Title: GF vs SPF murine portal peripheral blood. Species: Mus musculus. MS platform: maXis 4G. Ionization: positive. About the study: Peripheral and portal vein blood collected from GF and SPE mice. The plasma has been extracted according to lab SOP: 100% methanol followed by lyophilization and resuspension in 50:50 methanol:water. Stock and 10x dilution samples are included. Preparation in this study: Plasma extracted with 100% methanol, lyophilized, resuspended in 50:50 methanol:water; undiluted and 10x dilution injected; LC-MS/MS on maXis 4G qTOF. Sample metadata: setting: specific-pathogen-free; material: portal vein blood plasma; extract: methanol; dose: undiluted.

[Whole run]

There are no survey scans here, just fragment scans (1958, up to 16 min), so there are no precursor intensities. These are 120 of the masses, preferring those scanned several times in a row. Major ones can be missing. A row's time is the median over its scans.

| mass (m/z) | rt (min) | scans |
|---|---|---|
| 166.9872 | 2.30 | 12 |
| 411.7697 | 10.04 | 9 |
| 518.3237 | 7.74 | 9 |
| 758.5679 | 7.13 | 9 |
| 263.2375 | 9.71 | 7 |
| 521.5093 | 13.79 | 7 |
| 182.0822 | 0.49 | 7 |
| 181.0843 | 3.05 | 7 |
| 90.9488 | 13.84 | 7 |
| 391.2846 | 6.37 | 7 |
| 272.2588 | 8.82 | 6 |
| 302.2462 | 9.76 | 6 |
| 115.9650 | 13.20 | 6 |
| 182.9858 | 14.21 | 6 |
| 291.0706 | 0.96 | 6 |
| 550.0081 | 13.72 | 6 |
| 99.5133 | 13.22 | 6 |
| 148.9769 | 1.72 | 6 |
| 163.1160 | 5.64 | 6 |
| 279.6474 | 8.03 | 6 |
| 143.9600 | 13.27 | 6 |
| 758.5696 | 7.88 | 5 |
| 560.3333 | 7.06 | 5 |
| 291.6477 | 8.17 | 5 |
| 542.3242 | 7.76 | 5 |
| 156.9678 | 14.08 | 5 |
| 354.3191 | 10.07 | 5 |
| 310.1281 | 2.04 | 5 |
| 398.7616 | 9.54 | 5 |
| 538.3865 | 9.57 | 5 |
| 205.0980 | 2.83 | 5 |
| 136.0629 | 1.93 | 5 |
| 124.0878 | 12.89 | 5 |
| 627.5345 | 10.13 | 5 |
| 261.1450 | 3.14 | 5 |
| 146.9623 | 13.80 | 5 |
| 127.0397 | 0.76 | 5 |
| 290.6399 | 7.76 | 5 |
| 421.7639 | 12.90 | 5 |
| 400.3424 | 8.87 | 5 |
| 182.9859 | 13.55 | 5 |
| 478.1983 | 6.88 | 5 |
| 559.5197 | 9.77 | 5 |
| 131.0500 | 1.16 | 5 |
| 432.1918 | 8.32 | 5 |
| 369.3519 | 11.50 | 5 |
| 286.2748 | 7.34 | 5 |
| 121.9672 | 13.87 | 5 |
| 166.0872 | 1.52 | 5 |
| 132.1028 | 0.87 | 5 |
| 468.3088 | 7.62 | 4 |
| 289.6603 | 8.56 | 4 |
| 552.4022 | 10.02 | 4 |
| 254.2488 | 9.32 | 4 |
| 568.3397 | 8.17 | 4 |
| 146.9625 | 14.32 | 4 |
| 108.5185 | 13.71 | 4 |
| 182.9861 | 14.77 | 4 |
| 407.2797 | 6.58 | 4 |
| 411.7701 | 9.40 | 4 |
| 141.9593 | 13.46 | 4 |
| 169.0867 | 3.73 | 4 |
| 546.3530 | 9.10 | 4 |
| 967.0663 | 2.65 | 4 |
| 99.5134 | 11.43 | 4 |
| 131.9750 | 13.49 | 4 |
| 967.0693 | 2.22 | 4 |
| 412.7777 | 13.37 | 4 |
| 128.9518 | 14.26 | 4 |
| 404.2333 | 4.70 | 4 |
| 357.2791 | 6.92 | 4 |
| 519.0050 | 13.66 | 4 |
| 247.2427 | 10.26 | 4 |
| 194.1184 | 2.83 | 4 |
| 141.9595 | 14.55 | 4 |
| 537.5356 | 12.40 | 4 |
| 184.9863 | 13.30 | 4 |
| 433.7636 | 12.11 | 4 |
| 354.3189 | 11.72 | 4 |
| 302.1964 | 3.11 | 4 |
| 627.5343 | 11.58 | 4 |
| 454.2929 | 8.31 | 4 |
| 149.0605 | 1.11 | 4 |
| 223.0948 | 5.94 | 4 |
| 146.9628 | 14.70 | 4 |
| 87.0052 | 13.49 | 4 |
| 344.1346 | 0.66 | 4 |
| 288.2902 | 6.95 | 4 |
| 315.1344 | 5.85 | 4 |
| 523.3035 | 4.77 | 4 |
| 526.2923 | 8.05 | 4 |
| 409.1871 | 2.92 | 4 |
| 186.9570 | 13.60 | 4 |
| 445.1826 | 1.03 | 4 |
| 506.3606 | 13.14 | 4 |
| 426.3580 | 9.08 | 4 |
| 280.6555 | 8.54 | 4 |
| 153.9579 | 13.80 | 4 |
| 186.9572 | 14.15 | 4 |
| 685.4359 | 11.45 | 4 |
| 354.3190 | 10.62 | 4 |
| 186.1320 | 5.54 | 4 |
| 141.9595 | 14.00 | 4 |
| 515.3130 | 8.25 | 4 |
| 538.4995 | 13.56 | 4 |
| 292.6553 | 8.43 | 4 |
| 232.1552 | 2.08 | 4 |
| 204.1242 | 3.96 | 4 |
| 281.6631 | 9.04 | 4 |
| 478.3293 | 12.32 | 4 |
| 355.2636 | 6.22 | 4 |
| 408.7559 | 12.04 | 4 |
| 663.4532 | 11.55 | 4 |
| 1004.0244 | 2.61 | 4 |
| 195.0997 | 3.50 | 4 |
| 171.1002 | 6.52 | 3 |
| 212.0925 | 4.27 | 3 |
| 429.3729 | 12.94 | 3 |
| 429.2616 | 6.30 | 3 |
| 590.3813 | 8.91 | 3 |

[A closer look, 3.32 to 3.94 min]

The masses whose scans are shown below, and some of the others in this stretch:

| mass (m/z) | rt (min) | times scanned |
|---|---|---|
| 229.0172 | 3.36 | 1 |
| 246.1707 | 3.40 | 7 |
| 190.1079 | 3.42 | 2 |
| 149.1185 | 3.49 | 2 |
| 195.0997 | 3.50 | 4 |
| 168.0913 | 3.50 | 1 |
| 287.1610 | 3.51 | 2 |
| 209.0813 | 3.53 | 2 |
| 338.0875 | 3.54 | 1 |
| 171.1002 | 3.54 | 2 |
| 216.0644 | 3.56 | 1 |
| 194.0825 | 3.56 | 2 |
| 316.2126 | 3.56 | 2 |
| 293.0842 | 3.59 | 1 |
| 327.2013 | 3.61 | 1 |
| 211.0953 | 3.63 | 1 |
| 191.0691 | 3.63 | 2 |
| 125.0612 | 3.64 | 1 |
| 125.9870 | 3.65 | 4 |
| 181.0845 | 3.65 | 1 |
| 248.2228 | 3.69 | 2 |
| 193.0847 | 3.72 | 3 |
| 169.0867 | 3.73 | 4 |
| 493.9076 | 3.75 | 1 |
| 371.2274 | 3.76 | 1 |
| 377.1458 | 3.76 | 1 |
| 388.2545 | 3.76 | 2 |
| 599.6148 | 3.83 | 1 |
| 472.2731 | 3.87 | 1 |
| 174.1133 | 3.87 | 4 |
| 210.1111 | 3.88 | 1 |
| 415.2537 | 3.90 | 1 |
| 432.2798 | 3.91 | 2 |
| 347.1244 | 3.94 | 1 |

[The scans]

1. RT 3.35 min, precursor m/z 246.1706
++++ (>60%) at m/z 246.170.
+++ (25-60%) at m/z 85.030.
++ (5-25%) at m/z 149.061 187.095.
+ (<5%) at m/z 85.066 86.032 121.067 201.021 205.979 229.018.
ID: Ion formula C12H24NO4+; adduct and structure open. (p = 0.99).
Peak assignments: m/z 85.030 C4H5O2+ | m/z 85.066 C5H9O+ | m/z 121.067 C8H9O+ | m/z 246.170 C12H24NO4+ precursor

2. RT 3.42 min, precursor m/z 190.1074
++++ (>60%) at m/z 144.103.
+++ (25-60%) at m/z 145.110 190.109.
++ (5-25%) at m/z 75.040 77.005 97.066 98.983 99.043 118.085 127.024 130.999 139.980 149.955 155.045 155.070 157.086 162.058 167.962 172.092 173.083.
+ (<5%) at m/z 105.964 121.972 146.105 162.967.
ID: Ion formula C8H16NO4+; adduct and structure open. (p = 0.98). Class: Carboxylic acids and derivatives.
Peak assignments: m/z 97.066 C6H9O+ | m/z 144.103 C7H14NO2+ | m/z 155.070 C8H11O3+ | m/z 173.083 C8H13O4+ | m/z 190.109 C8H16NO4+ precursor

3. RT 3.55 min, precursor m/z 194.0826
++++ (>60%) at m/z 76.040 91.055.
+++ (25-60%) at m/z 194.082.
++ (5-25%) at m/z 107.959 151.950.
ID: By mass alone: 91.055 C7H7+, 76.040 C2H6NO2+. Possible markers: 91.055 (benzyl or tropylium). Formula: undetermined. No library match.

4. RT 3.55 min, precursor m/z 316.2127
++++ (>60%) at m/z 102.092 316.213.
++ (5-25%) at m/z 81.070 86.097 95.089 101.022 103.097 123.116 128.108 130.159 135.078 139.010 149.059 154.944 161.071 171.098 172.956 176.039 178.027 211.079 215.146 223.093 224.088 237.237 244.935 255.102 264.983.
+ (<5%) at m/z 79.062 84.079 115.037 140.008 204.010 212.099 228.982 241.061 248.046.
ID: Tentative composition C16H30NO5+. This scan alone may not settle the call. (p = 0.70).
Peak assignments: m/z 81.070 C6H9+ | m/z 86.097 C5H12N+ | m/z 102.092 C5H12NO+ | m/z 128.108 C7H14NO+ | m/z 130.159 C8H20N+ | m/z 316.213 C16H30NO5+ precursor

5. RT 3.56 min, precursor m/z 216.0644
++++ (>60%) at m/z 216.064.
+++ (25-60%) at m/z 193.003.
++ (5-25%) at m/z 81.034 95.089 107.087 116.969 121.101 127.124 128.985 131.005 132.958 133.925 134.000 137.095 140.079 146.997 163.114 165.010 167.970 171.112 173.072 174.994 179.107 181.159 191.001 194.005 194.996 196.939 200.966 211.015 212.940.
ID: Tentative composition C10H11NNaO3+. This ion alone may not settle the call. Much of the strong signal is not assigned to this ion.

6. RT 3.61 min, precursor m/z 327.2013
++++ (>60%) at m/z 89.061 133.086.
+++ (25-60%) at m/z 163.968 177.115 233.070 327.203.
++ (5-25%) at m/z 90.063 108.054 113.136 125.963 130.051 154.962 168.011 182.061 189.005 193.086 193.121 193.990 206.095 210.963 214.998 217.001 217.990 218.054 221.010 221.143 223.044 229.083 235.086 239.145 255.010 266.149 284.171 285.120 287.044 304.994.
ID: Tentatively heptaethylene glycol, OCCOCCOCCOCCOCCOCCOCCO (C14H30O8, [M+H]+). Much of the strong signal is not assigned to this ion.

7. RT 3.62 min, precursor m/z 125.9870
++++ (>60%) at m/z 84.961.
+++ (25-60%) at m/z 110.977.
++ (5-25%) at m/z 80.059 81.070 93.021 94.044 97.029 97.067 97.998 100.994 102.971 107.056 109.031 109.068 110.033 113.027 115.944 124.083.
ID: Reads as inorganic or metal-containing ion. This scan alone may not settle the call. (p = 0.76)

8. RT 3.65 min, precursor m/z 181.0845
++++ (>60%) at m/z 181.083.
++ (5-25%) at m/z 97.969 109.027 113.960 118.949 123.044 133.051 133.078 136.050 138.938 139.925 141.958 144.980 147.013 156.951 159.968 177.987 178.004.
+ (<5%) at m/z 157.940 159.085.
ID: Reads as inorganic or metal-containing ion. This scan alone may not settle the call. (p = 0.65)

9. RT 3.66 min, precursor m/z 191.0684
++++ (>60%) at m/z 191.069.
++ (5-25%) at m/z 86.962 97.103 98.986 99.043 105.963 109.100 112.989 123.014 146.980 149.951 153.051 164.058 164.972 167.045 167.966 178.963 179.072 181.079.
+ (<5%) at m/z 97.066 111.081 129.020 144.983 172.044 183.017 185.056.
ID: Reads as inorganic or metal-containing ion. This scan alone may not settle the call. (p = 0.74)

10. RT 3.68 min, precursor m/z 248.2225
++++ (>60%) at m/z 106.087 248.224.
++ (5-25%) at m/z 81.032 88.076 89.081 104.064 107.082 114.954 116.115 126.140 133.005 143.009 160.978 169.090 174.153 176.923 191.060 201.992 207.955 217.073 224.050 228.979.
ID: Likely formula C13H29NO3 ([M+H]+, ion C13H30NO3+). (p = 0.73). Class: Organonitrogen compounds. This scan alone may not settle the call.
Peak assignments: m/z 88.076 C4H10NO+ | m/z 106.087 C4H12NO2+ | m/z 248.224 C13H30NO3+ precursor

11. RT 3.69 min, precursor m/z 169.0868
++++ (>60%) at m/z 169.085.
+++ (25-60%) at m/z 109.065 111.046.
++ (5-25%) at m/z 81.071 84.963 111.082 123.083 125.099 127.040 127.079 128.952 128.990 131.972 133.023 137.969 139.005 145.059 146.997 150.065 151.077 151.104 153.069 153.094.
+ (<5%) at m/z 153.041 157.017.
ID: Neutral losses: H2O to 151.077, C3H6 to 127.040, CH2O2 to 123.083, C2H4O2 to 109.065. By mass alone: 111.082 C7H11O+, 81.071 C6H9+. Formula: undetermined. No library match.

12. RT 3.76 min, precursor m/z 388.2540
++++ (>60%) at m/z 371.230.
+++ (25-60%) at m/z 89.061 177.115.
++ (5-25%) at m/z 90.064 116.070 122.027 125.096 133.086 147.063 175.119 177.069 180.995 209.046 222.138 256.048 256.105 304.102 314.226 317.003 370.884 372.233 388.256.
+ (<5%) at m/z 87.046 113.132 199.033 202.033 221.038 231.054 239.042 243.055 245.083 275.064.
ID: Likely Octaethylene glycol, OCCOCCOCCOCCOCCOCCOCCOCCO (C16H34O9, [M+NH4]+). (p = 0.85).
Candidates for C16H34O9 [M+NH4]+, with the chance of each: Octaethylene glycol, OCCOCCOCCOCCOCCOCCOCCOCCO (0.85) | something else (0.15)
Peak assignments: m/z 87.046 C4H7O2+ | m/z 89.061 C4H9O2+ from *CCOCCO | m/z 113.132 C8H17+ | m/z 125.096 C8H13O+ | m/z 133.086 C6H13O3+ from *CCOCCOCCO | m/z 371.230 C16H35O9+ | m/z 388.256 C16H38NO9+ precursor

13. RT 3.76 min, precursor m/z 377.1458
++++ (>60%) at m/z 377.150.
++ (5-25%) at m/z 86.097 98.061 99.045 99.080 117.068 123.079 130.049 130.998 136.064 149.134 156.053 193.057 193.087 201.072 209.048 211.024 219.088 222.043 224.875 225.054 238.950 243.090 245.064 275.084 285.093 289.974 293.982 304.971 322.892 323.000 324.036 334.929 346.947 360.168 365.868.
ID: Tentatively Riboflavin, Cc1cc2nc3c(=O)[nH]c(=O)nc-3n(CC(O)C(O)C(O)CO)c2cc1C (C17H20N4O6, [M+H]+). (p = 0.56). Class: Pteridines and derivatives.
Candidates for C17H20N4O6 [M+H]+, with the chance of each: Riboflavin, Cc1cc2nc3c(=O)[nH]c(=O)nc-3n(CC(O)C(O)C(O)CO)c2cc1C (0.56) | Cc1ccc2c(nc3c(=O)[nH]c(=O)nc-3n2CC(O)C(O)C(O)CO)c1C (0.06) | something else (0.38)
Peak assignments: m/z 86.097 C5H12N+ | m/z 98.061 C5H8NO+ | m/z 99.045 C5H7O2+ | m/z 99.080 C6H11O+ | m/z 123.079 C6H9N3+• | m/z 130.998 C4H3O5+ | m/z 136.064 C7H8N2O+• | m/z 149.134 C11H17+ | m/z 156.053 C6H8N2O3+• | m/z 193.057 C4H9N4O5+ | m/z 193.087 C11H13O3+ | m/z 209.048 C13H7NO2+• | m/z 211.024 C7H5N3O5+• | m/z 222.043 C10H8NO5+ | m/z 225.054 C12H7N3O2+• | m/z 243.090 C12H11N4O2+ | m/z 377.150 C17H21N4O6+ precursor

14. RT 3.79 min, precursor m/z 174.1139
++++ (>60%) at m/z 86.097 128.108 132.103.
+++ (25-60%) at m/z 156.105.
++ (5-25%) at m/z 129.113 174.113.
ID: Likely formula C8H15NO3 ([M+H]+, ion C8H16NO3+). This scan alone may not settle the call. (p = 0.77).
Candidates for C8H15NO3 [M+H]+, with the chance of each: N-acetyl-l-leucine, CC(=O)NC(CC(C)C)C(=O)O (0.42) | something else (0.58)
Peak assignments: m/z 86.097 C5H12N+ | m/z 128.108 C7H14NO+ | m/z 132.103 C6H14NO2+ | m/z 174.113 C8H16NO3+ precursor

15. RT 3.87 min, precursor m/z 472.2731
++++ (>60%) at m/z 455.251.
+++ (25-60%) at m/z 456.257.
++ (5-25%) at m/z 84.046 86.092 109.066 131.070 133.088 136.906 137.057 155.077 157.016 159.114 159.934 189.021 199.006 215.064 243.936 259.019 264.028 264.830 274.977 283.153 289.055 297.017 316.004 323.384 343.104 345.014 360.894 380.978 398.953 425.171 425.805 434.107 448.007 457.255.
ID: Tentative composition C20H42NO11+. This scan alone may not settle the call. Much of the strong signal is not assigned to this ion.

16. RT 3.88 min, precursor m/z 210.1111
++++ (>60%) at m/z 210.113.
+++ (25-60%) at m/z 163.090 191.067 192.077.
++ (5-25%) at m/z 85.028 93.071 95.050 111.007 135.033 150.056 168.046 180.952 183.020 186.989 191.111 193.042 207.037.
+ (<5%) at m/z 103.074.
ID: By mass alone: 85.028 C4H5O2+. Formula: undetermined. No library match.

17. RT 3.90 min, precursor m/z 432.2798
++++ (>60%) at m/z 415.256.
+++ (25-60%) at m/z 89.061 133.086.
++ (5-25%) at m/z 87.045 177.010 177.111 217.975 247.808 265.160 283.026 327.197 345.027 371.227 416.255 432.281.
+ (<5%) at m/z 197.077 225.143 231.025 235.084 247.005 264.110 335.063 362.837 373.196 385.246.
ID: Tentative composition C18H42NO10+. This ion alone may not settle the call. (p = 0.80).
Peak assignments: m/z 87.045 C4H7O2+ | m/z 89.061 C4H9O2+ | m/z 235.084 C9H15O7+ | m/z 385.246 C17H37O9+ | m/z 415.256 C18H39O10+ | m/z 432.281 C18H42NO10+ precursor

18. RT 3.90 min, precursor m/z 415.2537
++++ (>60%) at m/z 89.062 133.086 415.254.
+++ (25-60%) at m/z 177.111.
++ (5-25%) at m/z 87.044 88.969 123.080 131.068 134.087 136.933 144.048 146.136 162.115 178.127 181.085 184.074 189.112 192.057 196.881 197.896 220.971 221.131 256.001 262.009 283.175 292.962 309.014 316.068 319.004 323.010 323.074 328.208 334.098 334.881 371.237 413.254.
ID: Ion formula C18H39O10+; adduct and structure open. This scan alone may not settle the call.

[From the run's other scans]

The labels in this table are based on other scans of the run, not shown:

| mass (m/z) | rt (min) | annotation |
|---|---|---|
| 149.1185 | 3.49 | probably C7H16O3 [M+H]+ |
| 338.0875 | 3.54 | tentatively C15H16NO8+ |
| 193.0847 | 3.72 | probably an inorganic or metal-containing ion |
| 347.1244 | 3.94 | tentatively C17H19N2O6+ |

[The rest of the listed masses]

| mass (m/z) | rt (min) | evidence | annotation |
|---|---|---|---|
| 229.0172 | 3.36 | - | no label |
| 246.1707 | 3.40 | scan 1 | C12H24NO4+ |
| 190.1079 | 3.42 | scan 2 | C8H16NO4+ |
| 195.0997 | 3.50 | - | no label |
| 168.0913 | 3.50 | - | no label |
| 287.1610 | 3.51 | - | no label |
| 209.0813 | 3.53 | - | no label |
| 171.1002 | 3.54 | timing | probably [M+Na]+ of the molecule that gives 149.1185 (C7H16O3) |
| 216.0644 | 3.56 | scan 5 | tentatively C10H11NNaO3+ (the spectrum may be mixed) |
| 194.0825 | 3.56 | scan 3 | no label |
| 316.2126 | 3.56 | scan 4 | tentatively C16H30NO5+ |
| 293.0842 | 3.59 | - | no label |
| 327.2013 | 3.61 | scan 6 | tentatively heptaethylene glycol, C14H30O8 [M+H]+ (the spectrum may be mixed), usually a lab contaminant |
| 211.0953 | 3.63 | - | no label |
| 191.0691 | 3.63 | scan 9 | probably an inorganic or metal-containing ion |
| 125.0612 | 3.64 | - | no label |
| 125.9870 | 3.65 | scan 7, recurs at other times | probably an inorganic or metal-containing ion (perhaps background, or a peak's tail) |
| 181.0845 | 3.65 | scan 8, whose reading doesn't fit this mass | no label |
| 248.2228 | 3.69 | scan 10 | probably C13H29NO3 [M+H]+ |
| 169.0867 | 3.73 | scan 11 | no label |
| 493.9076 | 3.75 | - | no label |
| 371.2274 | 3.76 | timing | probably [M+H]+ of the molecule that gives 388.2545 (likely Octaethylene glycol), usually a lab contaminant |
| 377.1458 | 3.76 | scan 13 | tentatively Riboflavin, C17H20N4O6 [M+H]+ |
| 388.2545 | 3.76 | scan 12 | likely Octaethylene glycol, C16H34O9 [M+NH4]+, usually a lab contaminant |
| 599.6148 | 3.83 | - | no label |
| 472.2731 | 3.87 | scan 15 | tentatively C20H42NO11+ (the spectrum may be mixed), in a PEG-type series, so probably a contaminant |
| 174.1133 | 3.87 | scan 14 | probably C8H15NO3 [M+H]+ |
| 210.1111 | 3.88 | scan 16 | no label |
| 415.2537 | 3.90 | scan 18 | probably C18H39O10+, in a PEG-type series, so probably a contaminant |
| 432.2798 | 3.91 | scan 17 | tentatively C18H42NO10+ |

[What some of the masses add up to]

- At 3.49 min, 2 masses probably come from one molecule, C7H16O3: 149.1185 [M+H]+ and 171.1002 [M+Na]+.
- At 3.76 min, 2 masses probably come from one molecule, likely Octaethylene glycol (C16H34O9), usually a lab contaminant: 388.2545 [M+NH4]+ and 371.2274 [M+H]+.